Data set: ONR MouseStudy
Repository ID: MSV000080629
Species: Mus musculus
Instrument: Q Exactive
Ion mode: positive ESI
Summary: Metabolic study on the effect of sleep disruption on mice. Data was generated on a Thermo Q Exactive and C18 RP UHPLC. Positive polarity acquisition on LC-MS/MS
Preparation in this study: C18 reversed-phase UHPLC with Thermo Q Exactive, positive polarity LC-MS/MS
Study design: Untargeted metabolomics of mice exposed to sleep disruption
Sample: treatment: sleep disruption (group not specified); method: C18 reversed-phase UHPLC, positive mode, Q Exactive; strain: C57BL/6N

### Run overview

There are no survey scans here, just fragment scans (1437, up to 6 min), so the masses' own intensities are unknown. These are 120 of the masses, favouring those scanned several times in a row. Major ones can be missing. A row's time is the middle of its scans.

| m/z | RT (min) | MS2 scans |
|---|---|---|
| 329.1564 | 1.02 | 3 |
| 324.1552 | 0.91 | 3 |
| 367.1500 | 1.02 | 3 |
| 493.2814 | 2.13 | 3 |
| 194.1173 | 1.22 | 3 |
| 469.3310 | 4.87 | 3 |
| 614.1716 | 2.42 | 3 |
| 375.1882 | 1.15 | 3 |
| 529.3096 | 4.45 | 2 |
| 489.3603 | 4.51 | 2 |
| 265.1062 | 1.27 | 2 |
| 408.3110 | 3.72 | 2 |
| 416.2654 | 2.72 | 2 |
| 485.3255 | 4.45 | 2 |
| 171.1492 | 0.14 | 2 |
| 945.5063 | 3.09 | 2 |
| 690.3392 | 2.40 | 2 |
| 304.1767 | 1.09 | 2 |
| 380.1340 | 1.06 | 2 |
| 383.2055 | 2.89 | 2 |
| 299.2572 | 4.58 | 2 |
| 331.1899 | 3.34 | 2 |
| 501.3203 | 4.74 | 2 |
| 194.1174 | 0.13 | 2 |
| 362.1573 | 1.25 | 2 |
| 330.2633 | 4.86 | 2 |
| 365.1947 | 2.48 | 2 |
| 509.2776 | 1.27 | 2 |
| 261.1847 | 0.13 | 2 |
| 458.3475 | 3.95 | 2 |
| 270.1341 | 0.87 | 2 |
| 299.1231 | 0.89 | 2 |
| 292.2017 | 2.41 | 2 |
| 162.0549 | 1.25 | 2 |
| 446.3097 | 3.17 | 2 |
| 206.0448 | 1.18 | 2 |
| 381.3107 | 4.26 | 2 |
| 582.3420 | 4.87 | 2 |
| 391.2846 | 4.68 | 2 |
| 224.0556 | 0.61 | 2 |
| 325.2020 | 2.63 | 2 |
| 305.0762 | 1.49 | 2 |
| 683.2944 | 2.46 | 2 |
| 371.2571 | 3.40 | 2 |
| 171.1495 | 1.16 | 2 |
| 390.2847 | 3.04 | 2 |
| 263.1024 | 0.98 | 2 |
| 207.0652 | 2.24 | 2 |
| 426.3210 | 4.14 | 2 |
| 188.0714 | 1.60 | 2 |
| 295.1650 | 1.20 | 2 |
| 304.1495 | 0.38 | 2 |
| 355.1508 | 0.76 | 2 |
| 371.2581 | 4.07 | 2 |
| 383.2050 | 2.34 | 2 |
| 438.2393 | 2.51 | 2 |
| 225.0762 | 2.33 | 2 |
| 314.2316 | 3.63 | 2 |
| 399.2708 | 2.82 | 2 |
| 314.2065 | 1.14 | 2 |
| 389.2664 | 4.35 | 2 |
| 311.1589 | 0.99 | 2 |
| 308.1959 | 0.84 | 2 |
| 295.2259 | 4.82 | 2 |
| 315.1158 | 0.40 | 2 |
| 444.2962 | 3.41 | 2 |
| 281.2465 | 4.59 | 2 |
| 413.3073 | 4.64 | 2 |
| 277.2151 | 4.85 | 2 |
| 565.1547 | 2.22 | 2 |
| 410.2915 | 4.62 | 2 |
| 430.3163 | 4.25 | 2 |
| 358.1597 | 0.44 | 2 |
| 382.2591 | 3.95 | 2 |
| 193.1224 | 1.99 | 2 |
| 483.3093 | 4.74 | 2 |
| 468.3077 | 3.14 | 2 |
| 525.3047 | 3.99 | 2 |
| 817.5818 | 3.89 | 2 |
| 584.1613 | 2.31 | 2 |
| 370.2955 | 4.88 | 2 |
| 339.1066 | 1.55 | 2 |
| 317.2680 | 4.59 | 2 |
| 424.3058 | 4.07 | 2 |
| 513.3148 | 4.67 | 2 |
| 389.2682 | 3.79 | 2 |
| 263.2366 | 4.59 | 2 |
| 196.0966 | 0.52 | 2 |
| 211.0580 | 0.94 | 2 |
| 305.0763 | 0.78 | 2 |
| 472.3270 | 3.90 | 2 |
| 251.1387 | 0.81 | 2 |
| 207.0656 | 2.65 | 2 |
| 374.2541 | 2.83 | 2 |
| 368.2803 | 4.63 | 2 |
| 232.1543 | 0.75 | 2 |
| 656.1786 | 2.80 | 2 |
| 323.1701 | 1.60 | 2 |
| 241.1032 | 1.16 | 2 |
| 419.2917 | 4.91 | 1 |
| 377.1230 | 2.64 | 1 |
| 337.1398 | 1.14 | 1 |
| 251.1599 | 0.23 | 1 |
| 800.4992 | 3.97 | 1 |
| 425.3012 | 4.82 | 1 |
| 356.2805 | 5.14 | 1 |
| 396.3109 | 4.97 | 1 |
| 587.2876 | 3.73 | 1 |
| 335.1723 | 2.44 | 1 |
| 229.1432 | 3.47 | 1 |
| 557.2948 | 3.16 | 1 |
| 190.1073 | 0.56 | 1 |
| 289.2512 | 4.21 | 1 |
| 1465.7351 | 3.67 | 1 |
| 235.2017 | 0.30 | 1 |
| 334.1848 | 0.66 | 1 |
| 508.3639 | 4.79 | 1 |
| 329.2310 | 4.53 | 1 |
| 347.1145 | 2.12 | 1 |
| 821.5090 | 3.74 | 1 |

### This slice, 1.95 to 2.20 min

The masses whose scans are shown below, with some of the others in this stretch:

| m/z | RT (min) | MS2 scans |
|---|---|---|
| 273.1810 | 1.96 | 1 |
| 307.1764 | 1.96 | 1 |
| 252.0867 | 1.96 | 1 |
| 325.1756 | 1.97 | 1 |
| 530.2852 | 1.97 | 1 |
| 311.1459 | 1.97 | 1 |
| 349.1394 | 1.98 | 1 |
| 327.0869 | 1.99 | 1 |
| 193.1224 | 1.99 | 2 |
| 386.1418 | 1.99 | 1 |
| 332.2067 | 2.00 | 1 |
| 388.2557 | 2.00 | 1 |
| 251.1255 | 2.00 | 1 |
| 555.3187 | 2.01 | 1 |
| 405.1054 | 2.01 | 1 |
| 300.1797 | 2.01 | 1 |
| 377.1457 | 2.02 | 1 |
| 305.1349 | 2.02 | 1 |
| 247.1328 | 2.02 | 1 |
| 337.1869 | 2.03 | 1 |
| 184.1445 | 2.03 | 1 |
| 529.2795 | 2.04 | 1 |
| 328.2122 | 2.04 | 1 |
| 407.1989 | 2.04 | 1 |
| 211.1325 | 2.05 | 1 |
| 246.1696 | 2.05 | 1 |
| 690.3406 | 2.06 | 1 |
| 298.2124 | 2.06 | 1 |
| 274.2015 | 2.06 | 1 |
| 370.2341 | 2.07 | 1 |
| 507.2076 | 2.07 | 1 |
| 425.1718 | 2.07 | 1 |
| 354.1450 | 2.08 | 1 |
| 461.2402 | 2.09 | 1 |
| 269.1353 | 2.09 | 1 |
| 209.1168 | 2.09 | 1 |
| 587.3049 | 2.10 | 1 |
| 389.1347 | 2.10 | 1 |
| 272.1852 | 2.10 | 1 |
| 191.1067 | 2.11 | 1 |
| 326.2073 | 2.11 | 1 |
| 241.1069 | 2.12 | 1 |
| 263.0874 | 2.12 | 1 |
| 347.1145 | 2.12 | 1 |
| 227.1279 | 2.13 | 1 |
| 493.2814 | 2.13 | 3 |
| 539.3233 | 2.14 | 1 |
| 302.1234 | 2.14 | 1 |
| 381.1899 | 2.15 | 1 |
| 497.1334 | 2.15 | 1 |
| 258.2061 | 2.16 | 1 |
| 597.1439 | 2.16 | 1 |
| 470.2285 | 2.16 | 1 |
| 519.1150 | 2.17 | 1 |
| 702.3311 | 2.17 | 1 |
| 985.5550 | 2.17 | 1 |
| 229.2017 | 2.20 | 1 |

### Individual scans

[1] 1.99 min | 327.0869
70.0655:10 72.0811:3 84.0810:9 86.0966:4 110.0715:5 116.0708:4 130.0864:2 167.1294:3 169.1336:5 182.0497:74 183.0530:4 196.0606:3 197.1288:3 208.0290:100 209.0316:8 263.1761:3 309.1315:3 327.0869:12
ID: [M+H]+ of C11H14N6O4S; best candidate, uncertain: CSc1nc(NC(=O)NC(C(=O)O)C(C)O)c2[nH]cnc2n1.
Assigned peaks:
- 70.0655 C4H8N+
- 84.0810 C5H10N+
- 110.0715 C5H8N3+
- 182.0497 C6H8N5S+
- 208.0290 C7H6N5OS+
- 327.0869 C11H15N6O4S+ (precursor)
Candidates for C11H14N6O4S [M+H]+, with the chance of each:
- CSc1nc(NC(=O)NC(C(=O)O)C(C)O)c2[nH]cnc2n1 (0.54)
- other (0.46)

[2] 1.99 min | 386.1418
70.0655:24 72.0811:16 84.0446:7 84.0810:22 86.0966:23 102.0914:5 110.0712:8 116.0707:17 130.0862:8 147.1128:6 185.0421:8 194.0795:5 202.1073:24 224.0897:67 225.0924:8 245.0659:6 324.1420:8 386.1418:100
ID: Best ion formula, uncertain: C15H25NNaO9+. Another ion of the same compound would help confirm this.
Assigned peaks:
- 70.0655 C4H8N+
- 72.0811 C4H10N+
- 84.0446 C4H6NO+
- 84.0810 C5H10N+
- 86.0966 C5H12N+
- 102.0914 C5H12NO+
- 116.0707 C5H10NO2+
- 130.0862 C6H12NO2+
- 185.0421 C6H10NaO5+
- 194.0795 C8H13NNaO3+
- 202.1073 C9H16NO4+
- 224.0897 C9H15NNaO4+
- 245.0659 C10H13O7+
- 324.1420 C14H23NNaO6+ (CH2O3 lost)
- 386.1418 C15H25NNaO9+ (precursor)

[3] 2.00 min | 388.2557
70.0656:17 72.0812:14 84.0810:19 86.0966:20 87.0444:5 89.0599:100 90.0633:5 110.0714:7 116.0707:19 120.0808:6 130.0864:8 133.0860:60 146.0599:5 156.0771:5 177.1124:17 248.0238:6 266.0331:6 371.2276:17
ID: Ion formula C16H38NO9+; adduct and structure open. Likely class: Organooxygen compounds.
Assigned peaks:
- 87.0444 C4H7O2+
- 89.0599 C4H9O2+
- 133.0860 C6H13O3+
- 177.1124 C8H17O4+
- 371.2276 C16H35O9+ (NH3 lost)

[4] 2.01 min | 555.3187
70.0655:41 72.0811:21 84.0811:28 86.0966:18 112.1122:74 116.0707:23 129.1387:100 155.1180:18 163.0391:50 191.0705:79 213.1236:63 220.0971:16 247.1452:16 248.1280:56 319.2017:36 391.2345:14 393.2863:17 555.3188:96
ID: Likely formula C30H42N4O6 ([M+H]+, ion C30H43N4O6+).
Assigned peaks:
- 70.0655 C4H8N+
- 72.0811 C4H10N+
- 84.0811 C5H10N+
- 86.0966 C5H12N+
- 112.1122 C7H14N+
- 116.0707 C5H10NO2+
- 129.1387 C7H17N2+
- 155.1180 C8H15N2O+
- 163.0391 C9H7O3+
- 191.0705 C11H11O3+
- 213.1236 C10H17N2O3+
- 220.0971 C12H14NO3+
- 247.1452 C14H19N2O2+
- 248.1280 C14H18NO3+
- 319.2017 C18H27N2O3+
- 391.2345 C20H31N4O4+
- 393.2863 C21H37N4O3+
- 555.3188 C30H43N4O6+ (precursor)

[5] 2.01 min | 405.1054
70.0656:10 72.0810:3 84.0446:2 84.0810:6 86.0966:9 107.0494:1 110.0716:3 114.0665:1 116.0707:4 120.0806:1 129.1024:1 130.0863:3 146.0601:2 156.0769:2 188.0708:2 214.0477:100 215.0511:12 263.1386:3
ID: Best ion formula, uncertain: C20H18N2NaO6+.
Assigned peaks:
- 70.0656 C4H8N+
- 84.0810 C5H10N+
- 116.0707 C5H10NO2+
- 214.0477 C10H9NNaO3+

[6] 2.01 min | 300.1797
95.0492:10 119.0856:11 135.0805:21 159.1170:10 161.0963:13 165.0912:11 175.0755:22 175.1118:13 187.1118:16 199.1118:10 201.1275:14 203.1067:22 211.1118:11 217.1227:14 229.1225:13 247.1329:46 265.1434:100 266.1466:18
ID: Likely formula C15H22O5 ([M+NH4]+, ion C15H26NO5+).
Assigned peaks:
- 95.0492 C6H7O+
- 119.0856 C9H11+
- 135.0805 C9H11O+
- 159.1170 C12H15+
- 161.0963 C11H13O+
- 165.0912 C10H13O2+
- 175.1118 C12H15O+
- 187.1118 C13H15O+
- 199.1118 C14H15O+
- 201.1275 C14H17O+
- 203.1067 C13H15O2+
- 211.1118 C15H15O+
- 217.1227 C14H17O2+
- 229.1225 C15H17O2+
- 247.1329 C15H19O3+ (2 H2O + NH3 lost)
- 265.1434 C15H21O4+ (H2O + NH3 lost)

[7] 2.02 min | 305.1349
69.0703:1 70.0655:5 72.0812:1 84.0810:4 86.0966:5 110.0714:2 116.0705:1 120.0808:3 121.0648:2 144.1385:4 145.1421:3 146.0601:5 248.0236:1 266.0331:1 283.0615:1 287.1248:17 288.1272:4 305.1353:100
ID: Appears at about the same time as scan 6, and together they fit one molecule, C15H22O5, as [M+NH4]+ there and [M+Na]+ here. Without that clue: Neutral losses: H2O to 287.1248. Formula candidates: C12H21N2O7+ 0.57. If right, neutral C12H20N2O7, [M+H]+. If C12H21N2O7+: assigned product ions: 287.1248 C12H19N2O6+, 146.0601 C9H8NO+, 144.1385 C8H18NO+, 121.0648 C8H9O+, 120.0808 C8H10N+, 116.0705 C5H10NO2+, 86.0966 C5H12N+, 84.0810 C5H10N+, 72.0812 C4H10N+, 70.0655 C4H8N+, 69.0703 C5H9+.

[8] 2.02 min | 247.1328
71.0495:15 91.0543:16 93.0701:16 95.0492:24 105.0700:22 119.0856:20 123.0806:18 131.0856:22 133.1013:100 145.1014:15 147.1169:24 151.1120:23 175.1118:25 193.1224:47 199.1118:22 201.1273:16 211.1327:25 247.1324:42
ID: Comes out with scan 6, and the two masses fit one molecule, C15H22O5, as [M+NH4]+ there and [M+H-2H2O]+ here. So this ion is probably C15H19O3+.
Assigned peaks:
- 71.0495 C4H7O+
- 91.0543 C7H7+
- 93.0701 C7H9+
- 95.0492 C6H7O+
- 105.0700 C8H9+
- 119.0856 C9H11+
- 123.0806 C8H11O+
- 131.0856 C10H11+
- 133.1013 C10H13+
- 145.1014 C11H13+
- 147.1169 C11H15+
- 151.1120 C10H15O+ (C5H4O2 lost)
- 175.1118 C12H15O+ (C3H4O2 lost)
- 193.1224 C12H17O2+ (C3H2O lost)
- 199.1118 C14H15O+ (CH4O2 lost)
- 201.1273 C14H17O+ (CH2O2 lost)
- 247.1324 C15H19O3+ (precursor)

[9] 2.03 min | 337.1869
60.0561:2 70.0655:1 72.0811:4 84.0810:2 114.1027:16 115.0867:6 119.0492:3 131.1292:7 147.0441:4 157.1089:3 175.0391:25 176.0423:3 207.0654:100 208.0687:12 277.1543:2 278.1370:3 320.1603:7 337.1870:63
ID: [M+H]+ of C16H24N4O4; best candidate, uncertain: Sinapoylagmatine, COc1cc(C=CC(=O)NCCCCN=C(N)N)cc(OC)c1O. Likely class: Cinnamic acids and derivatives.
Assigned peaks:
- 114.1027 C5H12N3+
- 115.0867 C5H11N2O+
- 131.1292 C5H15N4+
- 147.0441 C9H7O2+
- 175.0391 C10H7O3+
- 207.0654 C11H11O4+
- 320.1603 C16H22N3O4+ (NH3 lost)
- 337.1870 C16H25N4O4+ (precursor)
Candidates for C16H24N4O4 [M+H]+, with the chance of each:
- Sinapoylagmatine, COc1cc(C=CC(=O)NCCCCN=C(N)N)cc(OC)c1O (0.64)
- other (0.36)

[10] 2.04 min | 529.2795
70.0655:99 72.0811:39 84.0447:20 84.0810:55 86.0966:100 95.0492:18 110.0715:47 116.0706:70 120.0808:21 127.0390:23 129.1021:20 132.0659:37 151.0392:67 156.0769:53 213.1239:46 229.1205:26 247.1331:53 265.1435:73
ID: Possibly a dimer of the ion at 265.1435. Fragments with one fitting formula: 132.0659 C5H10NO3+, 120.0808 C8H10N+, 116.0706 C5H10NO2+, 86.0966 C5H12N+, 84.0810 C5H10N+, 84.0447 C4H6NO+, 72.0811 C4H10N+, 70.0655 C4H8N+. Possible markers: 120.0808 (phenylalanine immonium), 86.0966 (leucine or isoleucine immonium), 84.0810 (lysine or pipecolate immonium).

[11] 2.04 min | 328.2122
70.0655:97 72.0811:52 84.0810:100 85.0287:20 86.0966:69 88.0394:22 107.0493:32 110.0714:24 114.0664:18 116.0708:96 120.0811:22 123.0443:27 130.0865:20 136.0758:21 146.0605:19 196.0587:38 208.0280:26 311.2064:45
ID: Fragments with one fitting formula: 130.0865 C6H12NO2+, 123.0443 C7H7O2+, 120.0811 C8H10N+, 116.0708 C5H10NO2+, 88.0394 C3H6NO2+, 86.0966 C5H12N+, 85.0287 C4H5O2+, 84.0810 C5H10N+, 72.0811 C4H10N+, 70.0655 C4H8N+. Possible markers: 120.0811 (phenylalanine immonium), 86.0966 (leucine or isoleucine immonium), 84.0810 (lysine or pipecolate immonium). Formula candidates: C17H30NO5+ 0.40.

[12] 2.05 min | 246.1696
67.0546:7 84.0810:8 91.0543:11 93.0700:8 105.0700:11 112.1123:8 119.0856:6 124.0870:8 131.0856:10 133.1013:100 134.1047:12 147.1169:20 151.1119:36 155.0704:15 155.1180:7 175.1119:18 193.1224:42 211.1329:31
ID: Likely formula C12H20O4 ([M+NH4]+, ion C12H24NO4+).
Assigned peaks:
- 67.0546 C5H7+
- 91.0543 C7H7+
- 93.0700 C7H9+
- 105.0700 C8H9+
- 119.0856 C9H11+
- 131.0856 C10H11+
- 133.1013 C10H13+
- 147.1169 C11H15+
- 151.1119 C10H15O+
- 175.1119 C12H15O+
- 193.1224 C12H17O2+ (2 H2O + NH3 lost)
- 211.1329 C12H19O3+ (H2O + NH3 lost)
Candidates for C12H20O4 [M+NH4]+, with the chance of each:
- 11-hydroxy-9,10-dihydrojasmonic acid, CC(O)CCCC1C(=O)CCC1CC(=O)O (0.19)
- 12-hydroxy-9,10-dihydrojasmonic acid, O=C(O)CC1CCC(=O)C1CCCCCO (0.03)
- other (0.78)

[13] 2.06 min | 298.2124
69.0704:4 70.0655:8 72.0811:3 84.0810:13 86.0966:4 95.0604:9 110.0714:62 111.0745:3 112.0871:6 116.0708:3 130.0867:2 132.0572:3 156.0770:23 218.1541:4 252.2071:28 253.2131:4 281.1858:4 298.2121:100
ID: Level 3: related to the [M+H]+ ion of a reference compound, CCCCCCCCC(=O)NC(Cc1c[nH]cn1)C(=O)O, with +H2 (+2.0157 Da). So [M+H]+ of C15H27N3O3. Likely change: two more hydrogens (a reduced form). The formula is firmer than the structure.
Assigned peaks:
- 70.0655 C4H8N+
- 72.0811 C4H10N+
- 84.0810 C5H10N+
- 86.0966 C5H12N+
- 95.0604 C5H7N2+
- 110.0714 C5H8N3+
- 112.0871 C5H10N3+
- 116.0708 C5H10NO2+
- 156.0770 C6H10N3O2+
- 252.2071 C14H26N3O+ (CH2O2 lost)
- 298.2121 C15H28N3O3+ (precursor)

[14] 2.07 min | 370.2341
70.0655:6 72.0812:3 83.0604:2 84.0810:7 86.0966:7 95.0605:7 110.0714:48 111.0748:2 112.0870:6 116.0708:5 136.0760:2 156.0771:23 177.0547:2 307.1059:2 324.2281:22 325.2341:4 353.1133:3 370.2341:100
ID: Best ion formula, uncertain: C18H32N3O5+.
Assigned peaks:
- 70.0655 C4H8N+
- 72.0812 C4H10N+
- 83.0604 C4H7N2+
- 84.0810 C5H10N+
- 86.0966 C5H12N+
- 95.0605 C5H7N2+
- 110.0714 C5H8N3+
- 112.0870 C5H10N3+
- 116.0708 C5H10NO2+
- 136.0760 C8H10NO+
- 156.0771 C6H10N3O2+
- 324.2281 C17H30N3O3+ (CH2O2 lost)
- 370.2341 C18H32N3O5+ (precursor)

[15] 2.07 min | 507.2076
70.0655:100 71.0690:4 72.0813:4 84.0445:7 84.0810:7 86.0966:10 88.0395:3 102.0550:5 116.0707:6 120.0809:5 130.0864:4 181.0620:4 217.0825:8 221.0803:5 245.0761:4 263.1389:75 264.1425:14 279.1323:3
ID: Likely formula C23H30N4O9 ([M+H]+, ion C23H31N4O9+). Likely class: Polypeptides.
Assigned peaks:
- 70.0655 C4H8N+
- 72.0813 C4H10N+
- 84.0445 C4H6NO+
- 84.0810 C5H10N+
- 86.0966 C5H12N+
- 102.0550 C4H8NO2+
- 116.0707 C5H10NO2+
- 120.0809 C8H10N+
- 217.0825 C8H13N2O5+
- 221.0803 C12H13O4+
- 245.0761 C9H13N2O6+
- 263.1389 C14H19N2O3+
Candidates for C23H30N4O9 [M+H]+, with the chance of each:
- NC(CC(=O)O)C(=O)NC(CCC(=O)O)C(=O)N1CCCC1C(=O)NC(Cc1ccccc1)C(=O)O (in silico) (0.19)
- NC(CCC(=O)O)C(=O)NC(CC(=O)O)C(=O)N1CCCC1C(=O)NC(Cc1ccccc1)C(=O)O (in silico) (0.03)
- other (0.78)

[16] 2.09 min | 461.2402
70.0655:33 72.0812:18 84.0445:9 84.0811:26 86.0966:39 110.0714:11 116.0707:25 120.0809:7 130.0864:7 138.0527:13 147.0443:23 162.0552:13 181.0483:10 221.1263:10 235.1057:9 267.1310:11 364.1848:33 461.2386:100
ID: Fragments with one fitting formula: 120.0809 C8H10N+, 116.0707 C5H10NO2+, 86.0966 C5H12N+, 84.0811 C5H10N+, 84.0445 C4H6NO+, 72.0812 C4H10N+, 70.0655 C4H8N+. Possible markers: 120.0809 (phenylalanine immonium), 86.0966 (leucine or isoleucine immonium), 84.0811 (lysine or pipecolate immonium).

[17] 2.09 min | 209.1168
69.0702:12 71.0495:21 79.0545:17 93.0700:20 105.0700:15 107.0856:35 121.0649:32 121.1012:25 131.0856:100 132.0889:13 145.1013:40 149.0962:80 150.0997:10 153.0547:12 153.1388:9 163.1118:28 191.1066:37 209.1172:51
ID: Ion formula C12H17O3+; adduct and structure open.
Assigned peaks:
- 69.0702 C5H9+
- 71.0495 C4H7O+
- 79.0545 C6H7+
- 93.0700 C7H9+
- 105.0700 C8H9+
- 107.0856 C8H11+
- 121.0649 C8H9O+ (C4H8O2 lost)
- 131.0856 C10H11+ (C2H6O3 lost)
- 145.1013 C11H13+ (CH2O2 + H2O lost)
- 149.0962 C10H13O+ (C2H4O2 lost)
- 153.0547 C8H9O3+ (C4H8 lost)
- 163.1118 C11H15O+ (CH2O2 lost)
- 191.1066 C12H15O2+ (H2O lost)
- 209.1172 C12H17O3+ (precursor)

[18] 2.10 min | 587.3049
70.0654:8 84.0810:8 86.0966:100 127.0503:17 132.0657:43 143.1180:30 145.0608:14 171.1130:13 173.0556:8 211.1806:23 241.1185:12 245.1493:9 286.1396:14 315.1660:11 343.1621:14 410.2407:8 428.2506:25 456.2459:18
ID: Likely formula C25H42N6O10 ([M+H]+, ion C25H43N6O10+).
Assigned peaks:
- 70.0654 C4H8N+
- 84.0810 C5H10N+
- 86.0966 C5H12N+
- 127.0503 C5H7N2O2+
- 132.0657 C5H10NO3+
- 143.1180 C7H15N2O+
- 145.0608 C5H9N2O3+
- 171.1130 C8H15N2O2+
- 173.0556 C6H9N2O4+
- 211.1806 C12H23N2O+
- 245.1493 C11H21N2O4+
- 286.1396 C12H20N3O5+
- 456.2459 C20H34N5O7+

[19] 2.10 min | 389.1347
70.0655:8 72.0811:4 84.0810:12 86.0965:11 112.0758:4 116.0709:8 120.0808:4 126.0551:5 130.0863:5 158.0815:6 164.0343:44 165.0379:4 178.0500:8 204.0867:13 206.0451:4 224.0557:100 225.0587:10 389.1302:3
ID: Likely formula C19H20N2O7 ([M+H]+, ion C19H21N2O7+). Likely class: Carboxylic acids and derivatives.
Assigned peaks:
- 70.0655 C4H8N+
- 72.0811 C4H10N+
- 84.0810 C5H10N+
- 86.0965 C5H12N+
- 116.0709 C5H10NO2+
- 126.0551 C6H8NO2+
- 130.0863 C6H12NO2+
- 158.0815 C7H12NO3+
- 164.0343 C8H6NO3+
- 178.0500 C9H8NO3+
- 204.0867 C8H14NO5+
- 224.0557 C10H10NO5+
- 389.1302 C19H21N2O7+ (precursor)

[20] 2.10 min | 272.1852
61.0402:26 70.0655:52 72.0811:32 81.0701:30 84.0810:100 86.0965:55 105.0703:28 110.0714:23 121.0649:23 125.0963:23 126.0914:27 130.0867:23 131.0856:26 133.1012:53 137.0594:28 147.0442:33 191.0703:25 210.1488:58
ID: Best ion formula, uncertain: C14H26NO4+. This scan alone may not settle the call.
Assigned peaks:
- 70.0655 C4H8N+
- 72.0811 C4H10N+
- 81.0701 C6H9+
- 84.0810 C5H10N+
- 86.0965 C5H12N+
- 105.0703 C8H9+
- 121.0649 C8H9O+
- 125.0963 C8H13O+
- 126.0914 C7H12NO+
- 130.0867 C6H12NO2+
- 131.0856 C10H11+
- 133.1012 C10H13+
- 137.0594 C8H9O2+
- 147.0442 C9H7O2+
- 210.1488 C12H20NO2+ (C2H6O2 lost)

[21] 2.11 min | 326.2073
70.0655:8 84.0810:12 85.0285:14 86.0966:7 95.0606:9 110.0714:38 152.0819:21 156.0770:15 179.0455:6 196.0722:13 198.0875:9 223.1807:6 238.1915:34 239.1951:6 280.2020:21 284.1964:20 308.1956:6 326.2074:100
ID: Likely formula C16H27N3O4 ([M+H]+, ion C16H28N3O4+). Likely class: Carboxylic acids and derivatives.
Assigned peaks:
- 70.0655 C4H8N+
- 84.0810 C5H10N+
- 85.0285 C4H5O2+
- 86.0966 C5H12N+
- 95.0606 C5H7N2+
- 110.0714 C5H8N3+
- 152.0819 C7H10N3O+
- 156.0770 C6H10N3O2+
- 179.0455 C8H7N2O3+
- 196.0722 C8H10N3O3+
- 198.0875 C8H12N3O3+
- 223.1807 C13H23N2O+
- 238.1915 C13H24N3O+ (C3H4O3 lost)
- 280.2020 C15H26N3O2+ (CH2O2 lost)
- 284.1964 C14H26N3O3+ (C2H2O lost)
- 308.1956 C16H26N3O3+ (H2O lost)
- 326.2074 C16H28N3O4+ (precursor)

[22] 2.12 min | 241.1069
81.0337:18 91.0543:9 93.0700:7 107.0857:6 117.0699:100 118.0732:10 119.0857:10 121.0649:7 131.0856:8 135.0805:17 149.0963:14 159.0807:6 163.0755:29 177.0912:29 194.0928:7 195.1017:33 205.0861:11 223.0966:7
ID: Likely formula C12H16O5 ([M+H]+, ion C12H17O5+).
Assigned peaks:
- 81.0337 C5H5O+
- 91.0543 C7H7+
- 93.0700 C7H9+
- 107.0857 C8H11+
- 117.0699 C9H9+
- 119.0857 C9H11+
- 121.0649 C8H9O+
- 131.0856 C10H11+
- 135.0805 C9H11O+
- 149.0963 C10H13O+ (C2H4O4 lost)
- 159.0807 C11H11O+
- 163.0755 C10H11O2+ (C2H6O3 lost)
- 177.0912 C11H13O2+ (CH2O2 + H2O lost)
- 195.1017 C11H15O3+ (CH2O2 lost)
- 205.0861 C12H13O3+ (2 H2O lost)
- 223.0966 C12H15O4+ (H2O lost)

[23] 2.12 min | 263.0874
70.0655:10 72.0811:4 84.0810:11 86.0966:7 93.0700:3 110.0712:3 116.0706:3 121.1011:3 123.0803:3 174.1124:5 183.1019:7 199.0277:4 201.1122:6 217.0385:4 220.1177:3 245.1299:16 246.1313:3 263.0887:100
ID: Appears at about the same time as scan 22, and the two masses fit one molecule, C12H16O5, as [M+H]+ there and [M+Na]+ here. Going by this scan only: Fragments with one fitting formula: 116.0706 C5H10NO2+, 93.0700 C7H9+, 72.0811 C4H10N+, 70.0655 C4H8N+. Possible markers: 70.0655 (proline immonium).

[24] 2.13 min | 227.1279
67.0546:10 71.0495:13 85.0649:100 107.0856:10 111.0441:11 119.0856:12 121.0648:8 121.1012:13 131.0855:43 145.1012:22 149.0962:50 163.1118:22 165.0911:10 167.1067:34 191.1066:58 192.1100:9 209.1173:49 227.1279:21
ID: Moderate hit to 12-hydroxyjasmonic acid, O=C(O)CC1CCC(=O)C1CC=CCCO; C12H18O4 as [M+H]+. The formula is firmer than the structure.
Assigned peaks:
- 67.0546 C5H7+
- 71.0495 C4H7O+
- 85.0649 C5H9O+
- 111.0441 C6H7O2+
- 119.0856 C9H11+
- 131.0855 C10H11+
- 145.1012 C11H13+
- 149.0962 C10H13O+ (C2H6O3 lost)
- 163.1118 C11H15O+ (CH2O2 + H2O lost)
- 165.0911 C10H13O2+ (C2H6O2 lost)
- 167.1067 C10H15O2+ (C2H4O2 lost)
- 191.1066 C12H15O2+ (2 H2O lost)
- 209.1173 C12H17O3+ (H2O lost)
- 227.1279 C12H19O4+ (precursor)

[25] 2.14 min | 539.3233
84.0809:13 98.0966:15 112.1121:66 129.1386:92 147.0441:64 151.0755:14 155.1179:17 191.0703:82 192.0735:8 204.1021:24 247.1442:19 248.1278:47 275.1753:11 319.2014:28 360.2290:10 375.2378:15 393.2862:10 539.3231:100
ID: Likely formula C30H42N4O5 ([M+H]+, ion C30H43N4O5+).
Assigned peaks:
- 84.0809 C5H10N+
- 98.0966 C6H12N+
- 112.1121 C7H14N+
- 129.1386 C7H17N2+
- 147.0441 C9H7O2+
- 151.0755 C9H11O2+
- 155.1179 C8H15N2O+
- 191.0703 C11H11O3+
- 204.1021 C12H14NO2+
- 247.1442 C14H19N2O2+
- 248.1278 C14H18NO3+
- 275.1753 C16H23N2O2+
- 319.2014 C18H27N2O3+
- 360.2290 C20H30N3O3+
- 375.2378 C20H31N4O3+
- 393.2862 C21H37N4O3+
- 539.3231 C30H43N4O5+ (precursor)
Candidates for C30H42N4O5 [M+H]+, with the chance of each:
- COc1ccc(C=CC(=O)N2CCCCNCCCNC(c3ccc(O)cc3)CC(=O)NCCC2)cc1OC (in silico) (0.13)
- other (0.87)

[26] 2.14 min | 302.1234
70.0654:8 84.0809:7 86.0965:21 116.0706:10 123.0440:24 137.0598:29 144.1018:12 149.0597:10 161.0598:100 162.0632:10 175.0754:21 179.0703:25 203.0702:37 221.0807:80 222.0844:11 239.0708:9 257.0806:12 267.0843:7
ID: Ion formula C13H20NO7+; adduct and structure open.
Assigned peaks:
- 123.0440 C7H7O2+
- 137.0598 C8H9O2+
- 149.0597 C9H9O2+
- 161.0598 C10H9O2+
- 175.0754 C11H11O2+
- 179.0703 C10H11O3+
- 203.0702 C12H11O3+
- 221.0807 C12H13O4+

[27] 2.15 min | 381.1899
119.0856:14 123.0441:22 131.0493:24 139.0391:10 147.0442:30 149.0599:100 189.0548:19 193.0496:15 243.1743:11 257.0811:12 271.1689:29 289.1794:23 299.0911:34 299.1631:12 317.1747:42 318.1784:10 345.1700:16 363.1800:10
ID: Likely formula C20H28O7 ([M+H]+, ion C20H29O7+).
Assigned peaks:
- 119.0856 C9H11+
- 123.0441 C7H7O2+
- 131.0493 C9H7O+
- 139.0391 C7H7O3+
- 147.0442 C9H7O2+
- 149.0599 C9H9O2+
- 189.0548 C11H9O3+
- 193.0496 C10H9O4+
- 243.1743 C17H23O+
- 271.1689 C18H23O2+
- 289.1794 C18H25O3+ (C2H4O4 lost)
- 299.1631 C19H23O3+
- 317.1747 C19H25O4+ (CH2O2 + H2O lost)
- 345.1700 C20H25O5+ (2 H2O lost)
- 363.1800 C20H27O6+ (H2O lost)

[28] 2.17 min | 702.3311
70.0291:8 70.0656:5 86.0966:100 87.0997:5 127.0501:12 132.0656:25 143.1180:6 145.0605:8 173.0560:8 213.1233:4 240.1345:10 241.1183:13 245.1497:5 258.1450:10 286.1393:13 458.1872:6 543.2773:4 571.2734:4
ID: Likely formula C29H47N7O13 ([M+H]+, ion C29H48N7O13+). Likely class: Carboxylic acids and derivatives.
Assigned peaks:
- 70.0291 C3H4NO+
- 70.0656 C4H8N+
- 86.0966 C5H12N+
- 127.0501 C5H7N2O2+
- 132.0656 C5H10NO3+
- 143.1180 C7H15N2O+
- 145.0605 C5H9N2O3+
- 173.0560 C6H9N2O4+
- 240.1345 C11H18N3O3+
- 286.1393 C12H20N3O5+

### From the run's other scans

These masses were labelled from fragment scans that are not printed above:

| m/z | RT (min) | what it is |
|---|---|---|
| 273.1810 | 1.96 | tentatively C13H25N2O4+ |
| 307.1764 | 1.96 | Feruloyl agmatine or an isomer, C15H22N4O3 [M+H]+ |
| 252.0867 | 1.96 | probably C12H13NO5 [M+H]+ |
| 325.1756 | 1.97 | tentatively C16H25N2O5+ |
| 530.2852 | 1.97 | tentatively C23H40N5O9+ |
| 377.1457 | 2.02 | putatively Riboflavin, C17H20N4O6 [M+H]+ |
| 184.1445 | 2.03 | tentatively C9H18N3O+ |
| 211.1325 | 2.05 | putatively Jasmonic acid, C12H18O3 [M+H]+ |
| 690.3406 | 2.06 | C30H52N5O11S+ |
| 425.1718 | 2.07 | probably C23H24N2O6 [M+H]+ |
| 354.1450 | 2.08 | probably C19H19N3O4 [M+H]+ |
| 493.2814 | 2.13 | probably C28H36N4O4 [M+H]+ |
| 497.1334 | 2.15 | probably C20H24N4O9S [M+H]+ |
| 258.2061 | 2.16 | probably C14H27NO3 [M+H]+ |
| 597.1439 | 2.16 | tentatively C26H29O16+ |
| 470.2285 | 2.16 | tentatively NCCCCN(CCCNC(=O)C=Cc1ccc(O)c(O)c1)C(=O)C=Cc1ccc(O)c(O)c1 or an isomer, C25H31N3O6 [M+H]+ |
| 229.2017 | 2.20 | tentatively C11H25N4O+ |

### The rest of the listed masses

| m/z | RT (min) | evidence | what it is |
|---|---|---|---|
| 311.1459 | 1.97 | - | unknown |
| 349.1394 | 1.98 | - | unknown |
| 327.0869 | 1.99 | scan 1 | tentatively CSc1nc(NC(=O)NC(C(=O)O)C(C)O)c2[nH]cnc2n1, C11H14N6O4S [M+H]+ |
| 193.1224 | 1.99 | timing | probably [M+H-H2O]+ of the molecule that gives 211.1325 (putatively Jasmonic acid) |
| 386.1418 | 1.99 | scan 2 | tentatively C15H25NNaO9+ |
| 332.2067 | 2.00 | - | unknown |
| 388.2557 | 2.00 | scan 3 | C16H38NO9+ |
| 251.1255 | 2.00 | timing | probably [M+Na]+ of the molecule that gives 246.1696 (C12H20O4) |
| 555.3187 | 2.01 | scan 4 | probably C30H42N4O6 [M+H]+ |
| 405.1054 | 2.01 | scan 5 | tentatively C20H18N2NaO6+ |
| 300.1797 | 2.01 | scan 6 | probably C15H22O5 [M+NH4]+ |
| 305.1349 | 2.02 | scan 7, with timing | probably [M+Na]+ of the molecule that gives 300.1797 (C15H22O5) |
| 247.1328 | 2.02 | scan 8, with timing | probably [M+H-2H2O]+ of the molecule that gives 300.1797 (C15H22O5) |
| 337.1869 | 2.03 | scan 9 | tentatively Sinapoylagmatine, C16H24N4O4 [M+H]+ |
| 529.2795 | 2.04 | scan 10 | unknown |
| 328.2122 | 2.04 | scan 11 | unknown |
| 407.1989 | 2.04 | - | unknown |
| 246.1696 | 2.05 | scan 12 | probably C12H20O4 [M+NH4]+ |
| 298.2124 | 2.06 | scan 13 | probably C15H27N3O3 [M+H]+ |
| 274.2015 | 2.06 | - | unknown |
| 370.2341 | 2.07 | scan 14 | tentatively C18H32N3O5+ |
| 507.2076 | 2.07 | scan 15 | probably C23H30N4O9 [M+H]+ |
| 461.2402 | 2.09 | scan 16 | unknown |
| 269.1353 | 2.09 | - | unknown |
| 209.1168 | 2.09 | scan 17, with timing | probably [M+H-H2O]+ of the molecule that gives 227.1279 (tentatively 12-hydroxyjasmonic acid or an isomer) |
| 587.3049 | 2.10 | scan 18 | probably C25H42N6O10 [M+H]+ |
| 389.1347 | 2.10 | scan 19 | probably C19H20N2O7 [M+H]+ |
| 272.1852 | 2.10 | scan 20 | tentatively C14H26NO4+ |
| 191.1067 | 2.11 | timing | probably [M+H-2H2O]+ of the molecule that gives 227.1279 (tentatively 12-hydroxyjasmonic acid or an isomer) |
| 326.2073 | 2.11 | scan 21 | probably C16H27N3O4 [M+H]+ |
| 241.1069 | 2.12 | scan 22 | probably C12H16O5 [M+H]+ |
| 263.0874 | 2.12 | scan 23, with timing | probably [M+Na]+ of the molecule that gives 241.1069 (C12H16O5) |
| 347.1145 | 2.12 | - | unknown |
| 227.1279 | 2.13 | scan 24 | tentatively 12-hydroxyjasmonic acid or an isomer, C12H18O4 [M+H]+ |
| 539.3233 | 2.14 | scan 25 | probably C30H42N4O5 [M+H]+ |
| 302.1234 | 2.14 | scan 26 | C13H20NO7+ |
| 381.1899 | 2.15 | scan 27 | probably C20H28O7 [M+H]+ |
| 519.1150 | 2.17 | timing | probably [M+Na]+ of the molecule that gives 497.1334 (C20H24N4O9S) |
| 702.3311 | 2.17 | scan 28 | probably C29H47N7O13 [M+H]+ |
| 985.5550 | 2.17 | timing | probably [2M+H]+ of the molecule that gives 493.2814 (C28H36N4O4) |

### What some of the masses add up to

- At 2.01 min, 3 masses probably come from one molecule, C15H22O5: 300.1797 [M+NH4]+, 305.1349 [M+Na]+ and 247.1328 [M+H-2H2O]+.
- At 2.05 min, 2 masses probably come from one molecule, putatively Jasmonic acid (C12H18O3): 211.1325 [M+H]+ and 193.1224 [M+H-H2O]+.
- At 2.05 min, 2 masses probably come from one molecule, C12H20O4: 246.1696 [M+NH4]+ and 251.1255 [M+Na]+.
- At 2.12 min, 2 masses probably come from one molecule, C12H16O5: 241.1069 [M+H]+ and 263.0874 [M+Na]+.
- At 2.13 min, 3 masses probably come from one molecule, tentatively 12-hydroxyjasmonic acid or an isomer (C12H18O4): 227.1279 [M+H]+, 209.1168 [M+H-H2O]+ and 191.1067 [M+H-2H2O]+.
- At 2.13 min, 2 masses probably come from one molecule, C28H36N4O4: 493.2814 [M+H]+ and 985.5550 [2M+H]+.
- At 2.15 min, 2 masses probably come from one molecule, C20H24N4O9S: 497.1334 [M+H]+ and 519.1150 [M+Na]+.